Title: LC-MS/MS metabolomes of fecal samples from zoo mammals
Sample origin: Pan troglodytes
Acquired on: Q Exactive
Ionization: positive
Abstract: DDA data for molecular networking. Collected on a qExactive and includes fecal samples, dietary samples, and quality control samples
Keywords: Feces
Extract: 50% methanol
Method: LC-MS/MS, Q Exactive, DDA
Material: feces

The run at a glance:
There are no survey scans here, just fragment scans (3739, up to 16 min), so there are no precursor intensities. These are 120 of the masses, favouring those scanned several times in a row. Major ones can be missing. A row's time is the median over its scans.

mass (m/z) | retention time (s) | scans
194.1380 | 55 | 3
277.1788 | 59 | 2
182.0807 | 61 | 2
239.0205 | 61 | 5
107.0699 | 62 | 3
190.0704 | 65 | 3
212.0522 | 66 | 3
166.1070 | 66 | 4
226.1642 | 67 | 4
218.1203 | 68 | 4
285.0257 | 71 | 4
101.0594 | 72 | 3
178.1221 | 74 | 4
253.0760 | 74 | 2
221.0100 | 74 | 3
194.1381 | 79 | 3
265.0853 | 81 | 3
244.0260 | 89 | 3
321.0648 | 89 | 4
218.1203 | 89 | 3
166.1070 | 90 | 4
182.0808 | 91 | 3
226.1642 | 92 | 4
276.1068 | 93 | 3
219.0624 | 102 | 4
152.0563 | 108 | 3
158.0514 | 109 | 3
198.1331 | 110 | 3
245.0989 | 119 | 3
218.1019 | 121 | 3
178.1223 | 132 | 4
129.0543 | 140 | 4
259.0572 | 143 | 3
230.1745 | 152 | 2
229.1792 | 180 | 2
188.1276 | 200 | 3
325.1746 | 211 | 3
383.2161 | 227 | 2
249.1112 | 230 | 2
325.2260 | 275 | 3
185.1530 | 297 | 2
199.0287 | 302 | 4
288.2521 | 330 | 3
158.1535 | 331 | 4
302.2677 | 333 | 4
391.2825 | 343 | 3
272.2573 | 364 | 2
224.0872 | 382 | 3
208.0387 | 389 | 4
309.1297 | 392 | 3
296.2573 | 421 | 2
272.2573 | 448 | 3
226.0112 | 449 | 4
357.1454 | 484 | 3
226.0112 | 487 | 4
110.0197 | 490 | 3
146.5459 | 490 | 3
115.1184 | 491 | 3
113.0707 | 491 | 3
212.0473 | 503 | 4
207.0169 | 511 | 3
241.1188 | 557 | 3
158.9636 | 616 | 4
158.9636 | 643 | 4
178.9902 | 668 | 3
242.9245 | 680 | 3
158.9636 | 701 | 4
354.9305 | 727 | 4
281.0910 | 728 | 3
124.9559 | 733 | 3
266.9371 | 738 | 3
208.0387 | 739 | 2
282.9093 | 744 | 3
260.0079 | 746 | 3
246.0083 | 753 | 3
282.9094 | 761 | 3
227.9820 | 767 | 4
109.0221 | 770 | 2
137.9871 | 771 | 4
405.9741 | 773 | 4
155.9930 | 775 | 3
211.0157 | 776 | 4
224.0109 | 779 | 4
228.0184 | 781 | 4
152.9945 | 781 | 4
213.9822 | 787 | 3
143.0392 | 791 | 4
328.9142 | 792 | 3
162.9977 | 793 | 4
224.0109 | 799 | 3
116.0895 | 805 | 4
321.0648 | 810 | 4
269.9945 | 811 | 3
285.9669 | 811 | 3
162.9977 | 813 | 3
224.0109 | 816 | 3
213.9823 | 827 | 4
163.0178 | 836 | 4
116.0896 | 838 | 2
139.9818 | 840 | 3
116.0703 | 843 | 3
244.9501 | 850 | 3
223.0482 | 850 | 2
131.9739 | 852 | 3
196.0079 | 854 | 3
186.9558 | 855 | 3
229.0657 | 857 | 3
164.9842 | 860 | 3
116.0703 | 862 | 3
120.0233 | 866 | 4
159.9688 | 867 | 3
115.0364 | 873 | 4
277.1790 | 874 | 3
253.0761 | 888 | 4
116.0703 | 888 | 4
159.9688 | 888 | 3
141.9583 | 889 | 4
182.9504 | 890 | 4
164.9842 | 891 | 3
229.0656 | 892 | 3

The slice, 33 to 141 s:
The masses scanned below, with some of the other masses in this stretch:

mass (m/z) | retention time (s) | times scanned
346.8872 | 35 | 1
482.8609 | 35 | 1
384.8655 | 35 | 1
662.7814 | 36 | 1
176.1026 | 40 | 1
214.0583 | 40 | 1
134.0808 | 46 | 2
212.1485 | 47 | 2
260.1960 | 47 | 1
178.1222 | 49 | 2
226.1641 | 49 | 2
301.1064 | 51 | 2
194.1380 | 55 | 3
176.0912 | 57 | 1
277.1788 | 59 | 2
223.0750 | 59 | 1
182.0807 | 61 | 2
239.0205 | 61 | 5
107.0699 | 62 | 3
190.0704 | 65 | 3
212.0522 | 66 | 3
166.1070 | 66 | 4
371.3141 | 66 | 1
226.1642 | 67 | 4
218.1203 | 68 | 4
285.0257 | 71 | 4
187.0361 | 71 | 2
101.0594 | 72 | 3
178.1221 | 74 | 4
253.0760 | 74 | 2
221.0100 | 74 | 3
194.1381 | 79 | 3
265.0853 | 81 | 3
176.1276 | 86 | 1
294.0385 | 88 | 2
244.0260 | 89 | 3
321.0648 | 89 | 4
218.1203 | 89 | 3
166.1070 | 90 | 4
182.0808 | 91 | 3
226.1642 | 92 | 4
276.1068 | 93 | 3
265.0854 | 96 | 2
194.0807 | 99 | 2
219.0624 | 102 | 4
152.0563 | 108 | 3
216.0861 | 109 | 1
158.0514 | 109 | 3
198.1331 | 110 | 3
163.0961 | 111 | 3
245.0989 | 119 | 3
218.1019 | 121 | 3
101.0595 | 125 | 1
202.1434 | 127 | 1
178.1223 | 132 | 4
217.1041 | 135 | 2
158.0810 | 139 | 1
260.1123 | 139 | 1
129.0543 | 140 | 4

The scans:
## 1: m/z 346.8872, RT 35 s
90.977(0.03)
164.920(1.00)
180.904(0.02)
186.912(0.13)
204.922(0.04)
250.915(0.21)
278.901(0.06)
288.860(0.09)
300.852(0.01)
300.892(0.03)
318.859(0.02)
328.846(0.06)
Reads as inorganic or metal-containing ion.

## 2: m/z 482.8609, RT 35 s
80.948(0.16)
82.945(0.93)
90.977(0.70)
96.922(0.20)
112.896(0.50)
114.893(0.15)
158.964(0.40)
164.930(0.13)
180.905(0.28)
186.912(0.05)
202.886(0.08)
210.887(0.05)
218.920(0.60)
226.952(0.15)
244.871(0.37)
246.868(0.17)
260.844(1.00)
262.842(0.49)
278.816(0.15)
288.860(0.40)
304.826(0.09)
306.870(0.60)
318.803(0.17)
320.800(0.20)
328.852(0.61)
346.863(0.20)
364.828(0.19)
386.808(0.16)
Reads as inorganic or metal-containing ion.

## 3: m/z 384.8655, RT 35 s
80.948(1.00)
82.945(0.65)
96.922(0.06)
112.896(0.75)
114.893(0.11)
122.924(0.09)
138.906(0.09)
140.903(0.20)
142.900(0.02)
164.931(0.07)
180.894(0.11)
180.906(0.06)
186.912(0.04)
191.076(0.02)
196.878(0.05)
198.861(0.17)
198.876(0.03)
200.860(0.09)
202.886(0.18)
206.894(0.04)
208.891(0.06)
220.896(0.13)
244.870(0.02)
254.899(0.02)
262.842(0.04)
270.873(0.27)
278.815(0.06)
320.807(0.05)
Reads as inorganic or metal-containing ion.

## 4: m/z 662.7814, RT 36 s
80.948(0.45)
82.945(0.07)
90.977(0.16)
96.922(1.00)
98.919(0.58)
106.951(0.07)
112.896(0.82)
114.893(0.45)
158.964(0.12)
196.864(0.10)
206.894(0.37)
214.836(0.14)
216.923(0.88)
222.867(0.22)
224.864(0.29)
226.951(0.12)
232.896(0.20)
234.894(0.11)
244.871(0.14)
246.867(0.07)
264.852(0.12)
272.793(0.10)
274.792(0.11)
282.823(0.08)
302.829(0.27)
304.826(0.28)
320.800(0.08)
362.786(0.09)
Reads as inorganic or metal-containing ion.

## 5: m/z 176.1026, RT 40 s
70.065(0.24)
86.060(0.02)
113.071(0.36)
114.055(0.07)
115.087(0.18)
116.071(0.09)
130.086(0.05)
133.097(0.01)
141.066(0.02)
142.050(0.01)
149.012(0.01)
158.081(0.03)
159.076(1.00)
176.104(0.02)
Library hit: Citrulline; C6H13N3O3; [M+H]+; N(CCCC(N)C(=O)O)C(N)=O. Compound class: Organic acids and derivatives > Carboxylic acids and derivatives.
Peak assignments:
70.065 = C4H8N+
86.060 = C4H8NO+
113.071 = C5H9N2O+
114.055 = C5H8NO2+
115.087 = C5H11N2O+
116.071 = C5H10NO2+
133.097 = C5H13N2O2+
141.066 = C6H9N2O2+
159.076 = C6H11N2O3+
176.104 = C6H14N3O3+ (precursor)

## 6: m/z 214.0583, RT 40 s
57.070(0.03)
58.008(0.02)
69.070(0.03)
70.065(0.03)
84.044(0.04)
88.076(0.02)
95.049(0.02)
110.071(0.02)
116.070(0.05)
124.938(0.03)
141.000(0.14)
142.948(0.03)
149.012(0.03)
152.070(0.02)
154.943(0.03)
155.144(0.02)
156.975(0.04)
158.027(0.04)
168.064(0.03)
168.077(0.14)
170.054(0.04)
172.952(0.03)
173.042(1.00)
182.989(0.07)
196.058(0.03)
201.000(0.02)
Elutes with scan 5, and together they fit one molecule, C6H13N3O3, as [M+H]+ there and [M+K]+ here. The ion is then C6H13KN3O3+.

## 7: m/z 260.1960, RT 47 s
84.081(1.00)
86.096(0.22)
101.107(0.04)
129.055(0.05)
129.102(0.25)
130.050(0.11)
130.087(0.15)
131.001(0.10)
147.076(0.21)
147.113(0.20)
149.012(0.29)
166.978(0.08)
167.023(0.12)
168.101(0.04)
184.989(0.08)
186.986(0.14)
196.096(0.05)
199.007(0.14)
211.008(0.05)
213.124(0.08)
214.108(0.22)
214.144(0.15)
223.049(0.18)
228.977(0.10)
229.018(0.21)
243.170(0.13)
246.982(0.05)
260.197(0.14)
C12H26N3O3+; most likely C12H25N3O3 as [M+H]+. No structure assigned. Likely class: Carboxylic acids and derivatives.
Peak assignments:
84.081 = C5H10N+
86.096 = C5H12N+
101.107 = C5H13N2+
129.055 = C6H9O3+
129.102 = C6H13N2O+
130.050 = C5H8NO3+
130.087 = C6H12NO2+
147.076 = C5H11N2O3+
147.113 = C6H15N2O2+
214.144 = C11H20NO3+
243.170 = C12H23N2O3+
260.197 = C12H26N3O3+ (precursor)

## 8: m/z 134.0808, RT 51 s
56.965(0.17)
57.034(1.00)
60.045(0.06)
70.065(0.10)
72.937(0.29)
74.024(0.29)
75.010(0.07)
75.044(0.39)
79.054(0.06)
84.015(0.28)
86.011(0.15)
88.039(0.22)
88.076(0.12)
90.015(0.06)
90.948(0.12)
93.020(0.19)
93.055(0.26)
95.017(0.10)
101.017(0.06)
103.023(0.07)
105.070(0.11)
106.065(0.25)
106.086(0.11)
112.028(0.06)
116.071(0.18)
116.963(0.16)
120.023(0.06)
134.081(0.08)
Ion formula C5H12NO3+; adduct and structure open.
Peak assignments:
57.034 = C3H5O+
60.045 = C2H6NO+
70.065 = C4H8N+
74.024 = C2H4NO2+
75.044 = C3H7O2+
88.039 = C3H6NO2+
88.076 = C4H10NO+
93.055 = C3H9O3+
106.086 = C4H12NO2+
116.071 = C5H10NO2+
134.081 = C5H12NO3+ (precursor)

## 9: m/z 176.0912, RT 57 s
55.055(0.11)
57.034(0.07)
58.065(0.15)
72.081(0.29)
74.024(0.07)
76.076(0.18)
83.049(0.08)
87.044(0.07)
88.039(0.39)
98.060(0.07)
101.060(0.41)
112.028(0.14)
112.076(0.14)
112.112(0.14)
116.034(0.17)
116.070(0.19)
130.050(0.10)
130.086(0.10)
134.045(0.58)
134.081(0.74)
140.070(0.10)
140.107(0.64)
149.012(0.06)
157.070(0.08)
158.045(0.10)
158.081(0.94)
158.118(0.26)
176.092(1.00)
C7H14NO4+; most likely C7H13NO4 as [M+H]+. No structure assigned.
Peak assignments:
55.055 = C4H7+
57.034 = C3H5O+
58.065 = C3H8N+
72.081 = C4H10N+
74.024 = C2H4NO2+
76.076 = C3H10NO+
83.049 = C5H7O+
87.044 = C4H7O2+
88.039 = C3H6NO2+
98.060 = C5H8NO+
101.060 = C5H9O2+
112.076 = C6H10NO+
116.034 = C4H6NO3+
116.070 = C5H10NO2+
130.050 = C5H8NO3+
130.086 = C6H12NO2+
134.045 = C4H8NO4+
134.081 = C5H12NO3+
140.070 = C7H10NO2+
158.081 = C7H12NO3+
176.092 = C7H14NO4+ (precursor)

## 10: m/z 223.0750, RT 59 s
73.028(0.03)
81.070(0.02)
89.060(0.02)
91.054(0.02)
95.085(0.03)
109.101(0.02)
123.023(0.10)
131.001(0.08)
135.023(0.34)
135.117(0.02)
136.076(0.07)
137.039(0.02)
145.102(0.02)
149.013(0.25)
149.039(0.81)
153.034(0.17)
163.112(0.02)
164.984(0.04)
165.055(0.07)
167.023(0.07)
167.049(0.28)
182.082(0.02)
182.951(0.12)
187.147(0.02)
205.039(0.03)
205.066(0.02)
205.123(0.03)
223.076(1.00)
Ion formula C10H16NaO2S+; adduct and structure open. This ion alone may not settle the call.
Peak assignments:
73.028 = C3H5O2+
123.023 = C5H8NaS+
135.023 = C6H8NaS+
149.039 = C7H10NaS+
153.034 = C6H10NaOS+
167.049 = C7H12NaOS+
223.076 = C10H16NaO2S+ (precursor)

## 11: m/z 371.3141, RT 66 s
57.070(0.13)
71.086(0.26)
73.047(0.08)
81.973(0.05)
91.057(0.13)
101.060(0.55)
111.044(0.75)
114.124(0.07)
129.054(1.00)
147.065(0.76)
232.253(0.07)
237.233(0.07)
Tentative: Di(2-ethylhexyl) adipate (C22H42O4, [M+H]+), CCCCC(CC)COC(=O)CCCCC(=O)OCC(CC)CCCC, or a close isomer. (Lipids and lipid-like molecules / Fatty Acyls).
Peak assignments:
57.070 = C4H9+
71.086 = C5H11+
101.060 = C5H9O2+
111.044 = C6H7O2+
129.054 = C6H9O3+
147.065 = C6H11O4+

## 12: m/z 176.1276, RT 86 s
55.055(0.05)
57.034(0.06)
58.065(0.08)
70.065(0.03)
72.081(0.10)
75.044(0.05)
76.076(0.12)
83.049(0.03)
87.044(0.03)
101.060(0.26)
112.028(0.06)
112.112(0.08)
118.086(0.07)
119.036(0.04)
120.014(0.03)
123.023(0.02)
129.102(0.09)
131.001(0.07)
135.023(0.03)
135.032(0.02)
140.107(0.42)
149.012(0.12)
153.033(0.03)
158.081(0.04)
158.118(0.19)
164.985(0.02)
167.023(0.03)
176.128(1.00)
C8H18NO3+; most likely C8H17NO3 as [M+H]+. No structure assigned.
Candidates for C8H17NO3 [M+H]+, with the chance of each:
0.28 5-(2-hydroxypropylamino)pentanoic acid, CC(O)CNCCCCC(=O)O
0.09 5-(1-hydroxypropan-2-ylamino)pentanoic acid, CC(CO)NCCCCC(=O)O
0.63 other
Peak assignments:
55.055 = C4H7+
57.034 = C3H5O+
58.065 = C3H8N+
70.065 = C4H8N+
72.081 = C4H10N+
75.044 = C3H7O2+
76.076 = C3H10NO+
83.049 = C5H7O+
87.044 = C4H7O2+
101.060 = C5H9O2+
112.112 = C7H14N+
118.086 = C5H12NO2+
140.107 = C8H14NO+
158.118 = C8H16NO2+
176.128 = C8H18NO3+ (precursor)

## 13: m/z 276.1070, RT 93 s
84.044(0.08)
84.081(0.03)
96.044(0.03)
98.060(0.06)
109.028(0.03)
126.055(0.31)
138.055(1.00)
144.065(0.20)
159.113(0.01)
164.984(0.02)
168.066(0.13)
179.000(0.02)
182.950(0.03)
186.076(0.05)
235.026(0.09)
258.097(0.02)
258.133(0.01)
Ion formula C11H18NO7+; adduct and structure open. Likely class: Organooxygen compounds.
Peak assignments:
84.044 = C4H6NO+
98.060 = C5H8NO+
126.055 = C6H8NO2+
138.055 = C7H8NO2+
144.065 = C6H10NO3+
168.066 = C8H10NO3+
186.076 = C8H12NO4+

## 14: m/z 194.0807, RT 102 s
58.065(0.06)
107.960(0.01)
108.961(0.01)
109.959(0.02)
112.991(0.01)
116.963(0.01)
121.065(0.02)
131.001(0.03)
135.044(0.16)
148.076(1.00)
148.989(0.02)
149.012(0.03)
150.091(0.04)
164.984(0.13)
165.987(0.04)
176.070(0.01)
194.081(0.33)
Ion formula C10H12NO3+; adduct and structure open.
Peak assignments:
58.065 = C3H8N+
135.044 = C8H7O2+
148.076 = C9H10NO+
194.081 = C10H12NO3+ (precursor)

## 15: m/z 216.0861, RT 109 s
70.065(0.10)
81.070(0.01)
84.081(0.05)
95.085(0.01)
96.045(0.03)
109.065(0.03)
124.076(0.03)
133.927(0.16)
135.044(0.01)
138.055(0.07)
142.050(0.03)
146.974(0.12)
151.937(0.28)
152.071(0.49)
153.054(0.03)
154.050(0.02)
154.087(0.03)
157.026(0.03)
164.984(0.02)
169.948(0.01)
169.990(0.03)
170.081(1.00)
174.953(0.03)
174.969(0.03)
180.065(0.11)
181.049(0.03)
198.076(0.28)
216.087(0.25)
C9H14NO5+; most likely C9H13NO5 as [M+H]+. No structure assigned.
Peak assignments:
70.065 = C4H8N+
84.081 = C5H10N+
138.055 = C7H8NO2+
152.071 = C8H10NO2+
170.081 = C8H12NO3+
180.065 = C9H10NO3+
198.076 = C9H12NO4+
216.087 = C9H14NO5+ (precursor)

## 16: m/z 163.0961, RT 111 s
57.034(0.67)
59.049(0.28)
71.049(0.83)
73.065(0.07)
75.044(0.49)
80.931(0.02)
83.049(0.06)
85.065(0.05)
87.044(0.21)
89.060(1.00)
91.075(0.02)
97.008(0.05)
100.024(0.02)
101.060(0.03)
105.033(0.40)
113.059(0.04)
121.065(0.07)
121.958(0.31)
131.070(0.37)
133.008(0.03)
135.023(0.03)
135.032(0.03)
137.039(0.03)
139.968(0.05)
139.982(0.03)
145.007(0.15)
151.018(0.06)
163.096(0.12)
C7H15O4+; most likely C7H14O4 as [M+H]+. No structure assigned.
Peak assignments:
57.034 = C3H5O+
59.049 = C3H7O+
71.049 = C4H7O+
73.065 = C4H9O+
75.044 = C3H7O2+
83.049 = C5H7O+
85.065 = C5H9O+
87.044 = C4H7O2+
89.060 = C4H9O2+
131.070 = C6H11O3+
163.096 = C7H15O4+ (precursor)

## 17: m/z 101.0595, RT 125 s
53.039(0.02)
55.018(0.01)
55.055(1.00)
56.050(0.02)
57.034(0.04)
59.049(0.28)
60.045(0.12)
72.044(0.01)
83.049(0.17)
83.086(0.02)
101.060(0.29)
C5H9O2+; most likely C5H8O2 as [M+H]+. No structure assigned. Likely class: Lactones.
Candidates for C5H8O2 [M+H]+, with the chance of each:
0.41 5-valerolactone, O=C1CCCCO1
0.09 pent-2-enoic acid, CCC=CC(=O)O
0.05 4-ethyloxetan-2-one, CCC1CC(=O)O1
0.45 other
Peak assignments:
55.055 = C4H7+
59.049 = C3H7O+
83.049 = C5H7O+
101.060 = C5H9O2+ (precursor)

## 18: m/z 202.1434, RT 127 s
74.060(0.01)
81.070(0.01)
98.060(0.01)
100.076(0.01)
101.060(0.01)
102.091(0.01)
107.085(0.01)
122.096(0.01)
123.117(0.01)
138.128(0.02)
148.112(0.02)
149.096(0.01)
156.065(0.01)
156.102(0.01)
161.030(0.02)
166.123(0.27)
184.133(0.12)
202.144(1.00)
C10H20NO3+; most likely C10H19NO3 as [M+H]+. No structure assigned.
Peak assignments:
138.128 = C9H16N+
148.112 = C10H14N+
166.123 = C10H16NO+
184.133 = C10H18NO2+
202.144 = C10H20NO3+ (precursor)

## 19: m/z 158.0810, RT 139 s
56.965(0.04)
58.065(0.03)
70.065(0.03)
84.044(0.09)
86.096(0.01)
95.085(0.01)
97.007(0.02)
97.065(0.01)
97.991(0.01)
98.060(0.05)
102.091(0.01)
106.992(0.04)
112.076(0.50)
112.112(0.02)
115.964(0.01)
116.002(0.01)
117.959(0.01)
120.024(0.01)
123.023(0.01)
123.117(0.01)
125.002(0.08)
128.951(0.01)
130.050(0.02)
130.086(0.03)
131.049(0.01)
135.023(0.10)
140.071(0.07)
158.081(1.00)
Ion formula C7H12NO3+; adduct and structure open. Likely class: Carboxylic acids and derivatives.
Candidates, with the chance of each:
0.10 2-(ethylamino)pentanedioic acid, CCNC(CCC(=O)O)C(=O)O as [M+H-H2O]+
0.06 1-ethyl-5-oxopyrrolidine-2-carboxylic acid, CCN1C(=O)CCC1C(=O)O as [M+H]+
0.84 other
Peak assignments:
58.065 = C3H8N+
70.065 = C4H8N+
84.044 = C4H6NO+
98.060 = C5H8NO+
112.076 = C6H10NO+
130.086 = C6H12NO2+
140.071 = C7H10NO2+
158.081 = C7H12NO3+ (precursor)

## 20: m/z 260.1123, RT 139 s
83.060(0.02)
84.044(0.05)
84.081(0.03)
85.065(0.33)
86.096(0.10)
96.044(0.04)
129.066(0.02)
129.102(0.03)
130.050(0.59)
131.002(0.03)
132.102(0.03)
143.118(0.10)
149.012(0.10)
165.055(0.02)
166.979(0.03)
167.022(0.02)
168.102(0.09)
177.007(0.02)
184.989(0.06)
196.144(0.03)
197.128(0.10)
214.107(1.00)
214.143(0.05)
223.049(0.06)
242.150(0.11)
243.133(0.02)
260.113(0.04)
C11H18NO6+; most likely C11H17NO6 as [M+H]+. No structure assigned. Likely class: Carboxylic acids and derivatives.
Peak assignments:
84.044 = C4H6NO+
85.065 = C5H9O+
86.096 = C5H12N+
130.050 = C5H8NO3+
168.102 = C9H14NO2+
214.107 = C10H16NO4+
260.113 = C11H18NO6+ (precursor)

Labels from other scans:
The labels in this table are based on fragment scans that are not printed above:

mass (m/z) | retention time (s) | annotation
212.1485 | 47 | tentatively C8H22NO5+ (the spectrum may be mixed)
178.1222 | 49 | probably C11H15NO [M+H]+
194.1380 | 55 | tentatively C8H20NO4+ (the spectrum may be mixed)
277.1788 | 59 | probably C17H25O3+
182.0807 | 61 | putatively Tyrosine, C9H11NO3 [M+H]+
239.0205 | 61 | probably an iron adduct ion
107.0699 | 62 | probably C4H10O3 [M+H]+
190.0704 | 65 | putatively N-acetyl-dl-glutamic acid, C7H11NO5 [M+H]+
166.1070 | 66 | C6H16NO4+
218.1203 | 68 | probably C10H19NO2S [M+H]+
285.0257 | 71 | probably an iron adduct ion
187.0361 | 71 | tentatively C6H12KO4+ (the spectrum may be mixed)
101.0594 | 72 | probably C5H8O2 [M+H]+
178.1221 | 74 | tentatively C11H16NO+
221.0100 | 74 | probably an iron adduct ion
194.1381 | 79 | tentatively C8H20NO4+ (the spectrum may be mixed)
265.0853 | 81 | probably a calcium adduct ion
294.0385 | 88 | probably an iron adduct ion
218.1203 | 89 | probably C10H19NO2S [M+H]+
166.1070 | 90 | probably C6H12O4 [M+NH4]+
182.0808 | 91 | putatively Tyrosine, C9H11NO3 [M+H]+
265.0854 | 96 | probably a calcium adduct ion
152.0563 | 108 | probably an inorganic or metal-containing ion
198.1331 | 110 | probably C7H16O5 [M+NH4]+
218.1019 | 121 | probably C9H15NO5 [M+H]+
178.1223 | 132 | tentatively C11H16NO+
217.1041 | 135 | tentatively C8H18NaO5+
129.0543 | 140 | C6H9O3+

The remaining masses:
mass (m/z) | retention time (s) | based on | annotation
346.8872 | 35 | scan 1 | probably an inorganic or metal-containing ion
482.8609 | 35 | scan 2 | probably an inorganic or metal-containing ion
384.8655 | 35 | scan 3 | probably an inorganic or metal-containing ion
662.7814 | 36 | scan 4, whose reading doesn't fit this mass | unlabelled
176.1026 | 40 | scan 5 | putatively Citrulline, C6H13N3O3 [M+H]+
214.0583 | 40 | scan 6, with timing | probably [M+K]+ of the molecule that gives 176.1026 (putatively Citrulline)
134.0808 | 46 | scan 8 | C5H12NO3+
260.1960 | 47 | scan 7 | probably C12H25N3O3 [M+H]+
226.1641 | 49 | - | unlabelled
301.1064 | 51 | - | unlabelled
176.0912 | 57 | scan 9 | probably C7H13NO4 [M+H]+
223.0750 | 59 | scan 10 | probably C10H16NaO2S+
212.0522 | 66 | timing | probably [M+Na]+ of the molecule that gives 190.0704 (putatively N-acetyl-dl-glutamic acid)
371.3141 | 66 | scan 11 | tentatively Di(2-ethylhexyl) adipate or an isomer, C22H42O4 [M+H]+, usually a lab contaminant
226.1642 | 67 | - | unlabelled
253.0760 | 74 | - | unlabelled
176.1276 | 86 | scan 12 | probably C8H17NO3 [M+H]+
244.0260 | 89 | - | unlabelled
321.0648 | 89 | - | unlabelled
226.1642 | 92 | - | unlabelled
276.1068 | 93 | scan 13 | C11H18NO7+
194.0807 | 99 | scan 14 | C10H12NO3+
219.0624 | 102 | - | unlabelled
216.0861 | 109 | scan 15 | probably C9H13NO5 [M+H]+
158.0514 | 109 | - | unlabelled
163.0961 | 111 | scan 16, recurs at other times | probably C7H14O4 [M+H]+ (perhaps background, or a peak's tail)
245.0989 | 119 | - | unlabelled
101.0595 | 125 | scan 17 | probably C5H8O2 [M+H]+
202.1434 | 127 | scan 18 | probably C10H19NO3 [M+H]+
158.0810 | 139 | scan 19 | C7H12NO3+
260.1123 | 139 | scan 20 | probably C11H17NO6 [M+H]+

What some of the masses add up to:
- At 40 s, 2 masses probably come from one molecule, putatively Citrulline (C6H13N3O3): 176.1026 [M+H]+ and 214.0583 [M+K]+.
- At 65 s, 2 masses probably come from one molecule, putatively N-acetyl-dl-glutamic acid (C7H11NO5): 190.0704 [M+H]+ and 212.0522 [M+Na]+.